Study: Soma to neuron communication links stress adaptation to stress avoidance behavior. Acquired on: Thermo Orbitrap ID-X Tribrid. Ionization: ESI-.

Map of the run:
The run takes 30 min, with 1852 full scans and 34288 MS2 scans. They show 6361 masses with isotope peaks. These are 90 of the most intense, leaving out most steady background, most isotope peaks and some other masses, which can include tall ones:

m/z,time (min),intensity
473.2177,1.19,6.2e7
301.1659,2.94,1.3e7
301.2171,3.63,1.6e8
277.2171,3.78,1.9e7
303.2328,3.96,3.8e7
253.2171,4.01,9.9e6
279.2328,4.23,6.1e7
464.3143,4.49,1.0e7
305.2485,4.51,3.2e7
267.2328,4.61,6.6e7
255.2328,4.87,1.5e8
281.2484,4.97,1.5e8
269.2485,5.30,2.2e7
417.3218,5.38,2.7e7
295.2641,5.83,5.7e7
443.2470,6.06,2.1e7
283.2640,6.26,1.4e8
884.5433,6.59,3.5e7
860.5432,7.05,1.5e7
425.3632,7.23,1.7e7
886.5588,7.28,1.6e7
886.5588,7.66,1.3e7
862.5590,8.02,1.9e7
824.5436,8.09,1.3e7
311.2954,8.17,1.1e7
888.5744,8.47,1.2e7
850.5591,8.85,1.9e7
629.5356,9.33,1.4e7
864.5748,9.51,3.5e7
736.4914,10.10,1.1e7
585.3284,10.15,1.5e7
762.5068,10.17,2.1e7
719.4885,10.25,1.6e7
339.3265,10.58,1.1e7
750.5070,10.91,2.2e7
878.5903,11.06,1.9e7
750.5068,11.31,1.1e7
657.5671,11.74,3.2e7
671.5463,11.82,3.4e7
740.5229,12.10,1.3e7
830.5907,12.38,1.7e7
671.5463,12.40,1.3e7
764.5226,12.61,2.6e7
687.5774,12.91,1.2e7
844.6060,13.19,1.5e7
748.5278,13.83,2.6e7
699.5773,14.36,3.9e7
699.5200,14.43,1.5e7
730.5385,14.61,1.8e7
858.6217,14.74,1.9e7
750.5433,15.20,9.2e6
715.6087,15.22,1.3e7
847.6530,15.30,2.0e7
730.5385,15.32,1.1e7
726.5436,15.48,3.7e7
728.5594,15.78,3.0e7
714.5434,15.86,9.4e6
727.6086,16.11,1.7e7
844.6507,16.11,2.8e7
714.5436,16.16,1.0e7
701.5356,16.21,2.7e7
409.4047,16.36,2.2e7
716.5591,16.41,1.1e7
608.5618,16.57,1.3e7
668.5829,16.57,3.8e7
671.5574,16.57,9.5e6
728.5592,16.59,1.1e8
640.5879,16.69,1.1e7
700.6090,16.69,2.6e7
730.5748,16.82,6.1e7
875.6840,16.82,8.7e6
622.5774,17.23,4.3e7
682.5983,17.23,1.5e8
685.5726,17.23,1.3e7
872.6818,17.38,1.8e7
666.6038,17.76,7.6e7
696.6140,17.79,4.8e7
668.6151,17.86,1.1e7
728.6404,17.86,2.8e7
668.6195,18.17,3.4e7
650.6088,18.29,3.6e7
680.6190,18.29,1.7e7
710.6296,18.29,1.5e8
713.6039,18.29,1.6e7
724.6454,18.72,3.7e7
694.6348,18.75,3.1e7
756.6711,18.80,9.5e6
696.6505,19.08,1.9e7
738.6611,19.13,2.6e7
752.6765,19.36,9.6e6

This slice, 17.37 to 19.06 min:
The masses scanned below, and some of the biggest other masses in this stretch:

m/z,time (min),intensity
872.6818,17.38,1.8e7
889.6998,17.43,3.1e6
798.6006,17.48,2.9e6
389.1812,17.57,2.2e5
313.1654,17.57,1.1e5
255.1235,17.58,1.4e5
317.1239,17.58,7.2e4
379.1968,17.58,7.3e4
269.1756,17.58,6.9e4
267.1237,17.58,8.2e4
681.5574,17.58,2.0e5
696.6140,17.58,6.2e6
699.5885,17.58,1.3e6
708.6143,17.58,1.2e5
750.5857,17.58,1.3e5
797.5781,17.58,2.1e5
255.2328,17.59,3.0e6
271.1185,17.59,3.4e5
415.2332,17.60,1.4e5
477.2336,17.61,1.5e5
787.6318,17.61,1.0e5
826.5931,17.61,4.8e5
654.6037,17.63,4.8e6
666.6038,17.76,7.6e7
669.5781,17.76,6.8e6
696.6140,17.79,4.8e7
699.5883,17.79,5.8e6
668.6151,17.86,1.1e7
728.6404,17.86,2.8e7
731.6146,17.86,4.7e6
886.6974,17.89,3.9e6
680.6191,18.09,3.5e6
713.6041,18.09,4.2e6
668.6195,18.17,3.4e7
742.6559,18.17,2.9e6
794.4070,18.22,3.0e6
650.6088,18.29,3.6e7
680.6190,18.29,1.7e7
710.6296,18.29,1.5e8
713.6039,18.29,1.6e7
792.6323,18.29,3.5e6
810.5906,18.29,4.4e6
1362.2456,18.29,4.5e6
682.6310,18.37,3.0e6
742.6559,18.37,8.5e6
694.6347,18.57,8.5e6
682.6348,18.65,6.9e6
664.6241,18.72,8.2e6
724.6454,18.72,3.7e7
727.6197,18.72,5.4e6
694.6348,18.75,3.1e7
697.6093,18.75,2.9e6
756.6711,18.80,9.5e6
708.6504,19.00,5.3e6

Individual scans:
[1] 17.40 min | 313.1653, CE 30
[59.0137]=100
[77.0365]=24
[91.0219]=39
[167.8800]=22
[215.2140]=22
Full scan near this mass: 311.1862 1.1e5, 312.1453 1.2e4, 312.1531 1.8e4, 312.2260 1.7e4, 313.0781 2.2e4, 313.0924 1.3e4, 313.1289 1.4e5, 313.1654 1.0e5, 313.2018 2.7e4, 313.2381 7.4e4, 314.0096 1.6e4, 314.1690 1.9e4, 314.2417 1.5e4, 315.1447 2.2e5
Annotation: Tentative composition C16H25O6-. The spectrum may be mixed.

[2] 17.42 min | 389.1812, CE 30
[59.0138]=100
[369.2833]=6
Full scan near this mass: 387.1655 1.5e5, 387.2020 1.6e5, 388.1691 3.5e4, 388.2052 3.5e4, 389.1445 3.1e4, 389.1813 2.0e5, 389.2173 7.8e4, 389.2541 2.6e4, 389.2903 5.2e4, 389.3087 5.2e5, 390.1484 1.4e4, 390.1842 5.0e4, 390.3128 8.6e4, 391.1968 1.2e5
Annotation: Tentative composition C18H29O9-. The spectrum may be mixed.
Fragment ions: 59.0138 C2H3O2-

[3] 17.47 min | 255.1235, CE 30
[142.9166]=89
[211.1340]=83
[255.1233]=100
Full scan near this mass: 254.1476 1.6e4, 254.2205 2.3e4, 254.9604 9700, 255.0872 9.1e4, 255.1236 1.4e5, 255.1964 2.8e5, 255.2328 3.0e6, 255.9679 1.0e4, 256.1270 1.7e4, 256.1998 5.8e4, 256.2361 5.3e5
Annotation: Tentative composition C13H19O5-. This scan alone may not settle the call. The spectrum may be mixed.

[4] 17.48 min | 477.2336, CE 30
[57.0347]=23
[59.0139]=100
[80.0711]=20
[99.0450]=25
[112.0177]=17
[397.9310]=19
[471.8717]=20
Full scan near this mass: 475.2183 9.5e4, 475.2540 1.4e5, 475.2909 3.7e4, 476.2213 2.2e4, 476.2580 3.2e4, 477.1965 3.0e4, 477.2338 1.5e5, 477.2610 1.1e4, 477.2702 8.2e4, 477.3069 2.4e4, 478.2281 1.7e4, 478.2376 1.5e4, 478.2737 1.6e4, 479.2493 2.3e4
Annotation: The ion is C22H37O11-. This scan alone may not settle the call.
Fragment ions: 57.0347 C3H5O-; 59.0139 C2H3O2-; 99.0450 C5H7O2-

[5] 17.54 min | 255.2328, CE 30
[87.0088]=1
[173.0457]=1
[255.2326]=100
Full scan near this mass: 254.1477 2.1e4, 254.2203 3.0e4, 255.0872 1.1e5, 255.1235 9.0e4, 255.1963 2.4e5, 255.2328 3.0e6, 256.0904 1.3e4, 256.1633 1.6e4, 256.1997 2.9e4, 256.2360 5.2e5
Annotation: Tentative composition C16H31O2-. This scan alone may not settle the call.

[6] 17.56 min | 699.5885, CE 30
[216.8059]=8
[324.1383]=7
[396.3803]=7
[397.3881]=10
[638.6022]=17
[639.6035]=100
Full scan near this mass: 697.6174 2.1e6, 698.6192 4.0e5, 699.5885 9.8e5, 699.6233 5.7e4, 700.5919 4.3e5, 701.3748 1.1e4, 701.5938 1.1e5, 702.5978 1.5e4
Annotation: Likely inorganic or metal-containing ion.

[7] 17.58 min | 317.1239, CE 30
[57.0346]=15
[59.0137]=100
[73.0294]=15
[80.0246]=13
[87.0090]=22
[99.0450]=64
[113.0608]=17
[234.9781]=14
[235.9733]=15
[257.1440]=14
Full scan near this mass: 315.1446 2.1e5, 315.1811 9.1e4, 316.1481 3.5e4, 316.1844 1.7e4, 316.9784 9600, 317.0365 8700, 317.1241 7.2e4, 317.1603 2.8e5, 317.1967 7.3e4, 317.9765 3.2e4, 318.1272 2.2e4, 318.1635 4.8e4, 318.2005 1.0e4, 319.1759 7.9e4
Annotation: The ion is C14H21O8-. This scan alone may not settle the call. The spectrum may be mixed.
Fragment ions: 57.0346 C3H5O-; 59.0137 C2H3O2-; 73.0294 C3H5O2-; 87.0090 C3H3O3-; 99.0450 C5H7O2-; 113.0608 C6H9O2-

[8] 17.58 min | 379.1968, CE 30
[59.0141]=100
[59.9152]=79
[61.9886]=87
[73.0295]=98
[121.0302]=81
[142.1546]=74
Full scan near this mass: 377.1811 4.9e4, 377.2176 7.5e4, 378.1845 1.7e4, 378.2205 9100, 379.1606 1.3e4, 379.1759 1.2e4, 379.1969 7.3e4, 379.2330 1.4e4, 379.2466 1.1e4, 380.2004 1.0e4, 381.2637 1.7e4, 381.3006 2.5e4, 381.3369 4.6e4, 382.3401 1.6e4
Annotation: Tentative composition C17H31O9-. Another ion of the same compound would help confirm this.
Fragment ions: 59.0141 C2H3O2-; 73.0295 C3H5O2-; 121.0302 C7H5O2-

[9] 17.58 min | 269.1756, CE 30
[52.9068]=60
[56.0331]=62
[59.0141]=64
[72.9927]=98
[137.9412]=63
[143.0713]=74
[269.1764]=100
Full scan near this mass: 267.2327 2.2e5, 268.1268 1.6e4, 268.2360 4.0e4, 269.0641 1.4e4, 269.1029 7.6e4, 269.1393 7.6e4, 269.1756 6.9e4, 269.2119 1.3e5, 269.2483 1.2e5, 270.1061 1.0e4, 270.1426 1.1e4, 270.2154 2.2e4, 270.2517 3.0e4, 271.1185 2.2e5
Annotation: The ion is C15H25O4-. This scan alone may not settle the call. The spectrum may be mixed.
Fragment ions: 59.0141 C2H3O2-; 72.9927 C2HO3-; 143.0713 C7H11O3-; 269.1764 C15H25O4- (precursor)

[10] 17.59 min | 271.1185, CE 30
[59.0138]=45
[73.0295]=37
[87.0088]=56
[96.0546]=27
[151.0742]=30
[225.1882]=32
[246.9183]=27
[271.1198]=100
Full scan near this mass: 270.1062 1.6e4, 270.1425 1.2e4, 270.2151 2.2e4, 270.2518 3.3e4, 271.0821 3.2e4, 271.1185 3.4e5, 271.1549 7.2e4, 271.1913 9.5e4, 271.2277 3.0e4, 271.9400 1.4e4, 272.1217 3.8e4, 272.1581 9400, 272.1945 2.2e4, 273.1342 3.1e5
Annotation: The ion is C13H19O6-. This scan alone may not settle the call.
Fragment ions: 59.0138 C2H3O2-; 73.0295 C3H5O2-; 87.0088 C3H3O3-; 271.1198 C13H19O6- (precursor)

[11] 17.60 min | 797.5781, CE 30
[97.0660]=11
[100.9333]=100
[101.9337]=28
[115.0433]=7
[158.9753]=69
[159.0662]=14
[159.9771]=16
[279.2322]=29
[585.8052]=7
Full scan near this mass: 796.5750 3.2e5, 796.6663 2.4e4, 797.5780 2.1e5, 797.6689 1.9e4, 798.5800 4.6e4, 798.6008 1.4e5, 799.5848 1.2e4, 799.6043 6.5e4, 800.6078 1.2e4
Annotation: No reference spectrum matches. No confident formula.

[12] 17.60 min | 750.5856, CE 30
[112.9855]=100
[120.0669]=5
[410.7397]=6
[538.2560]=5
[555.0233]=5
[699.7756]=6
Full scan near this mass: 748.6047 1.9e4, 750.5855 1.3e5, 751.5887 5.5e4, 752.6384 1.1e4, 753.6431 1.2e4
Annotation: Tentative composition C42H81NNaO8-. Another ion of the same compound would help confirm this.
Fragment ions: 112.9855 C2H2NaO4-; 120.0669 C4H10NO3-

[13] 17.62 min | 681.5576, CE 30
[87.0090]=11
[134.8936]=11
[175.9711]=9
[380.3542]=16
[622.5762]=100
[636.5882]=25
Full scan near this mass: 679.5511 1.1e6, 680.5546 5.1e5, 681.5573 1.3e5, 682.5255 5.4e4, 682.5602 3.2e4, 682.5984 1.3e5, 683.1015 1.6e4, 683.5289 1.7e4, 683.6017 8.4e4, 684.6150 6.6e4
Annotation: Likely inorganic or metal-containing ion.

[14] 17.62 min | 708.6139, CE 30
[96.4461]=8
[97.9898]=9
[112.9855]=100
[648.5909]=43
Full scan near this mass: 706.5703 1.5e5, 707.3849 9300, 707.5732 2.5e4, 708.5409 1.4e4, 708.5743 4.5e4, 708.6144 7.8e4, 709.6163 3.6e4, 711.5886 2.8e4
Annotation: Tentative composition C43H82NO6-. Some main peaks are unassigned, so the spectrum may be mixed.

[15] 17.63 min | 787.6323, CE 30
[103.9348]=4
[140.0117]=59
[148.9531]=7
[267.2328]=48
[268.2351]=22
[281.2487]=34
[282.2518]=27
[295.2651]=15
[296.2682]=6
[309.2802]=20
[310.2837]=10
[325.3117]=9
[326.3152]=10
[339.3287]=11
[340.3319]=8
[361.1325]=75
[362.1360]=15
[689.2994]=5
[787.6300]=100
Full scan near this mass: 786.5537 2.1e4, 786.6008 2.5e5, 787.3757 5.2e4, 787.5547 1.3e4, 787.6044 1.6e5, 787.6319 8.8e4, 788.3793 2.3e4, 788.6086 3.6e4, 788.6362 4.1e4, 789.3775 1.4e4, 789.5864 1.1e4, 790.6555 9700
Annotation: Tentative composition C44H88N2O7P-. The spectrum may be mixed.
Fragment ions: 140.0117 C2H7NO4P-; 267.2328 C17H31O2-; 281.2487 C18H33O2-; 295.2651 C19H35O2-; 309.2802 C20H37O2-; 325.3117 C21H41O2-; 787.6300 C44H88N2O7P- (precursor)

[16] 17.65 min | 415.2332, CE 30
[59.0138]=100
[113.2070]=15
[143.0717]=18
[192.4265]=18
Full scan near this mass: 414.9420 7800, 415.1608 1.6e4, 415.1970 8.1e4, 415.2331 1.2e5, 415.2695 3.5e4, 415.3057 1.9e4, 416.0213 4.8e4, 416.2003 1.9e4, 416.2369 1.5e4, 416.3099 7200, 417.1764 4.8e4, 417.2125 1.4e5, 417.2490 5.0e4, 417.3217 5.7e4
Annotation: Tentative composition C21H35O8-. The spectrum may be mixed.
Fragment ions: 59.0138 C2H3O2-; 143.0717 C7H11O3-

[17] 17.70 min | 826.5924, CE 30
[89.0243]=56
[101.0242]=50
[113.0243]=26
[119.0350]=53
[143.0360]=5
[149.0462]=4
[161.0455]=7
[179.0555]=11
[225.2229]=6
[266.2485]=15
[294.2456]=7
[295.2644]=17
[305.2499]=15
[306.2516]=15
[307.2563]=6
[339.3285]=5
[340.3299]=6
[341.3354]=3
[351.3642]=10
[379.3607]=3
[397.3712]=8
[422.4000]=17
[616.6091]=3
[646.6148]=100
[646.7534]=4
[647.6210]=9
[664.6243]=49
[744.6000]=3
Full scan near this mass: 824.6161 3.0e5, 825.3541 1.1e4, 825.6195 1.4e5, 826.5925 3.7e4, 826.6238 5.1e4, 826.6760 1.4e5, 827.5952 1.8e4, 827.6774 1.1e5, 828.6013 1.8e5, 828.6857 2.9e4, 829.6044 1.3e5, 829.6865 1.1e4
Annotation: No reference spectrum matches. No confident formula. The spectrum may be mixed.

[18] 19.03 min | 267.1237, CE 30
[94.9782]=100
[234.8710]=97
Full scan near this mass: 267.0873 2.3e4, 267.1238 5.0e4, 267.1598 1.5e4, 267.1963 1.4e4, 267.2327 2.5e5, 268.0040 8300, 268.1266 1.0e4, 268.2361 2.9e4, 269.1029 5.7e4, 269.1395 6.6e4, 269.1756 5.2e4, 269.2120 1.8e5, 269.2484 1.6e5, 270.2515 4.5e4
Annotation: Tentative composition C14H19O5-. Another ion of the same compound would help confirm this. The spectrum may be mixed.

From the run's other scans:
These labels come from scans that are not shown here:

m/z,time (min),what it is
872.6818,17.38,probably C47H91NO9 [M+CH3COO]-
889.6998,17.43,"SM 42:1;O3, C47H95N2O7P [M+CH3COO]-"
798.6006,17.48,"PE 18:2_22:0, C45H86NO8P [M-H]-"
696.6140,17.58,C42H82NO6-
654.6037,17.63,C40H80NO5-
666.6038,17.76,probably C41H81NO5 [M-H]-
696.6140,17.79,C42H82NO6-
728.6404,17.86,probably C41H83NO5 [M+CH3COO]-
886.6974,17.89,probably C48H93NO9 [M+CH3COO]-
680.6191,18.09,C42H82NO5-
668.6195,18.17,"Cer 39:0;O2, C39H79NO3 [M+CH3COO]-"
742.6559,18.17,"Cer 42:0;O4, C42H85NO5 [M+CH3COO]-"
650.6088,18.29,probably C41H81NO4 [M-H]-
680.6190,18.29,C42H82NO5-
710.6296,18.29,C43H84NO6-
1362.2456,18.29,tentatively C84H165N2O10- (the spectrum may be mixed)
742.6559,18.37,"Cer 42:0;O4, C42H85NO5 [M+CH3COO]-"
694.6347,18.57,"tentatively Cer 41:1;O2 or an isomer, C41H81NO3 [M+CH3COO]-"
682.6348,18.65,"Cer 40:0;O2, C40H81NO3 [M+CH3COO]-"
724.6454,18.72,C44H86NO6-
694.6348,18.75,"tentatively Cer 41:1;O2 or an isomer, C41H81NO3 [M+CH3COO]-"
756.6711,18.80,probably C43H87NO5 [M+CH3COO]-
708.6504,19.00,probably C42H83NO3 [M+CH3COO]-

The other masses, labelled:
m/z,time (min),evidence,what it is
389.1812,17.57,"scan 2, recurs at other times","tentatively C18H29O9- (the spectrum may be mixed) (perhaps background, or a peak's tail)"
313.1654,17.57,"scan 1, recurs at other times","tentatively C16H25O6- (the spectrum may be mixed) (perhaps background, or a peak's tail)"
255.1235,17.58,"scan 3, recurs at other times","tentatively C13H19O5- (the spectrum may be mixed) (perhaps background, or a peak's tail)"
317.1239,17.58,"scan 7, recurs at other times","probably C14H21O8- (the spectrum may be mixed) (perhaps background, or a peak's tail)"
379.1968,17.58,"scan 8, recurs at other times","tentatively C17H31O9- (perhaps background, or a peak's tail)"
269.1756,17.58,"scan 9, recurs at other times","probably C15H25O4- (the spectrum may be mixed) (perhaps background, or a peak's tail)"
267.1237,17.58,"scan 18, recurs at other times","tentatively C14H19O5- (the spectrum may be mixed) (perhaps background, or a peak's tail)"
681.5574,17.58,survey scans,probably an isotope peak of 679.5511
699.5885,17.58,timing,probably [M+NO3]- of the molecule that gives 696.6140 (C40H79NO4)
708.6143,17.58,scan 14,tentatively C43H82NO6- (the spectrum may be mixed)
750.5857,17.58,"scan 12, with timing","tentatively C42H81NNaO8-, though it may just be [M+CF3COO]- of the molecule that gives 696.6140 (C40H79NO4)"
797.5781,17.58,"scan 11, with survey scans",probably an isotope peak of 796.5752
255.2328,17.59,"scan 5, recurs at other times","tentatively C16H31O2- (perhaps background, or a peak's tail)"
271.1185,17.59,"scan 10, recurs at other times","probably C13H19O6- (perhaps background, or a peak's tail)"
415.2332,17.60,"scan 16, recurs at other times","tentatively C21H35O8- (the spectrum may be mixed) (perhaps background, or a peak's tail)"
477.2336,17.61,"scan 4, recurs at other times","probably C22H37O11- (perhaps background, or a peak's tail)"
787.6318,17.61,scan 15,tentatively C44H88N2O7P- (the spectrum may be mixed)
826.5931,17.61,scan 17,unknown
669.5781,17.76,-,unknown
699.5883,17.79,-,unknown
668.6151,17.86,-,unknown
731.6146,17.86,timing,probably [M+NO3]- of the molecule that gives 728.6404 (C41H83NO5)
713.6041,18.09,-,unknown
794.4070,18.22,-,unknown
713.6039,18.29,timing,probably [M+NO3]- of the molecule that gives 650.6088 (C41H81NO4)
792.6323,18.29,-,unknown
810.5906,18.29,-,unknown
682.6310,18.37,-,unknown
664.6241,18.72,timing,probably [M-H]- of the molecule that gives 724.6454 (C42H83NO4)
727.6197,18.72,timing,probably [M+NO3]- of the molecule that gives 724.6454 (C42H83NO4)
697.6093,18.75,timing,probably [M+NO3]- of the molecule that gives 694.6348 (tentatively Cer 41:1;O2 or an isomer)

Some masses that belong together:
- At 17.58 min, 2 masses probably come from one molecule, C40H79NO4: 696.6140 [M+CH3COO]- and 699.5885 [M+NO3]-.
- At 17.86 min, 2 masses probably come from one molecule, C41H83NO5: 728.6404 [M+CH3COO]- and 731.6146 [M+NO3]-.
- At 18.29 min, 2 masses probably come from one molecule, C41H81NO4: 650.6088 [M-H]- and 713.6039 [M+NO3]-.
- At 18.72 min, 3 masses probably come from one molecule, C42H83NO4: 724.6454 [M+CH3COO]-, 664.6241 [M-H]- and 727.6197 [M+NO3]-.
- At 18.75 min, 2 masses probably come from one molecule, tentatively Cer 41:1;O2 or an isomer (C41H81NO3): 694.6348 [M+CH3COO]- and 697.6093 [M+NO3]-.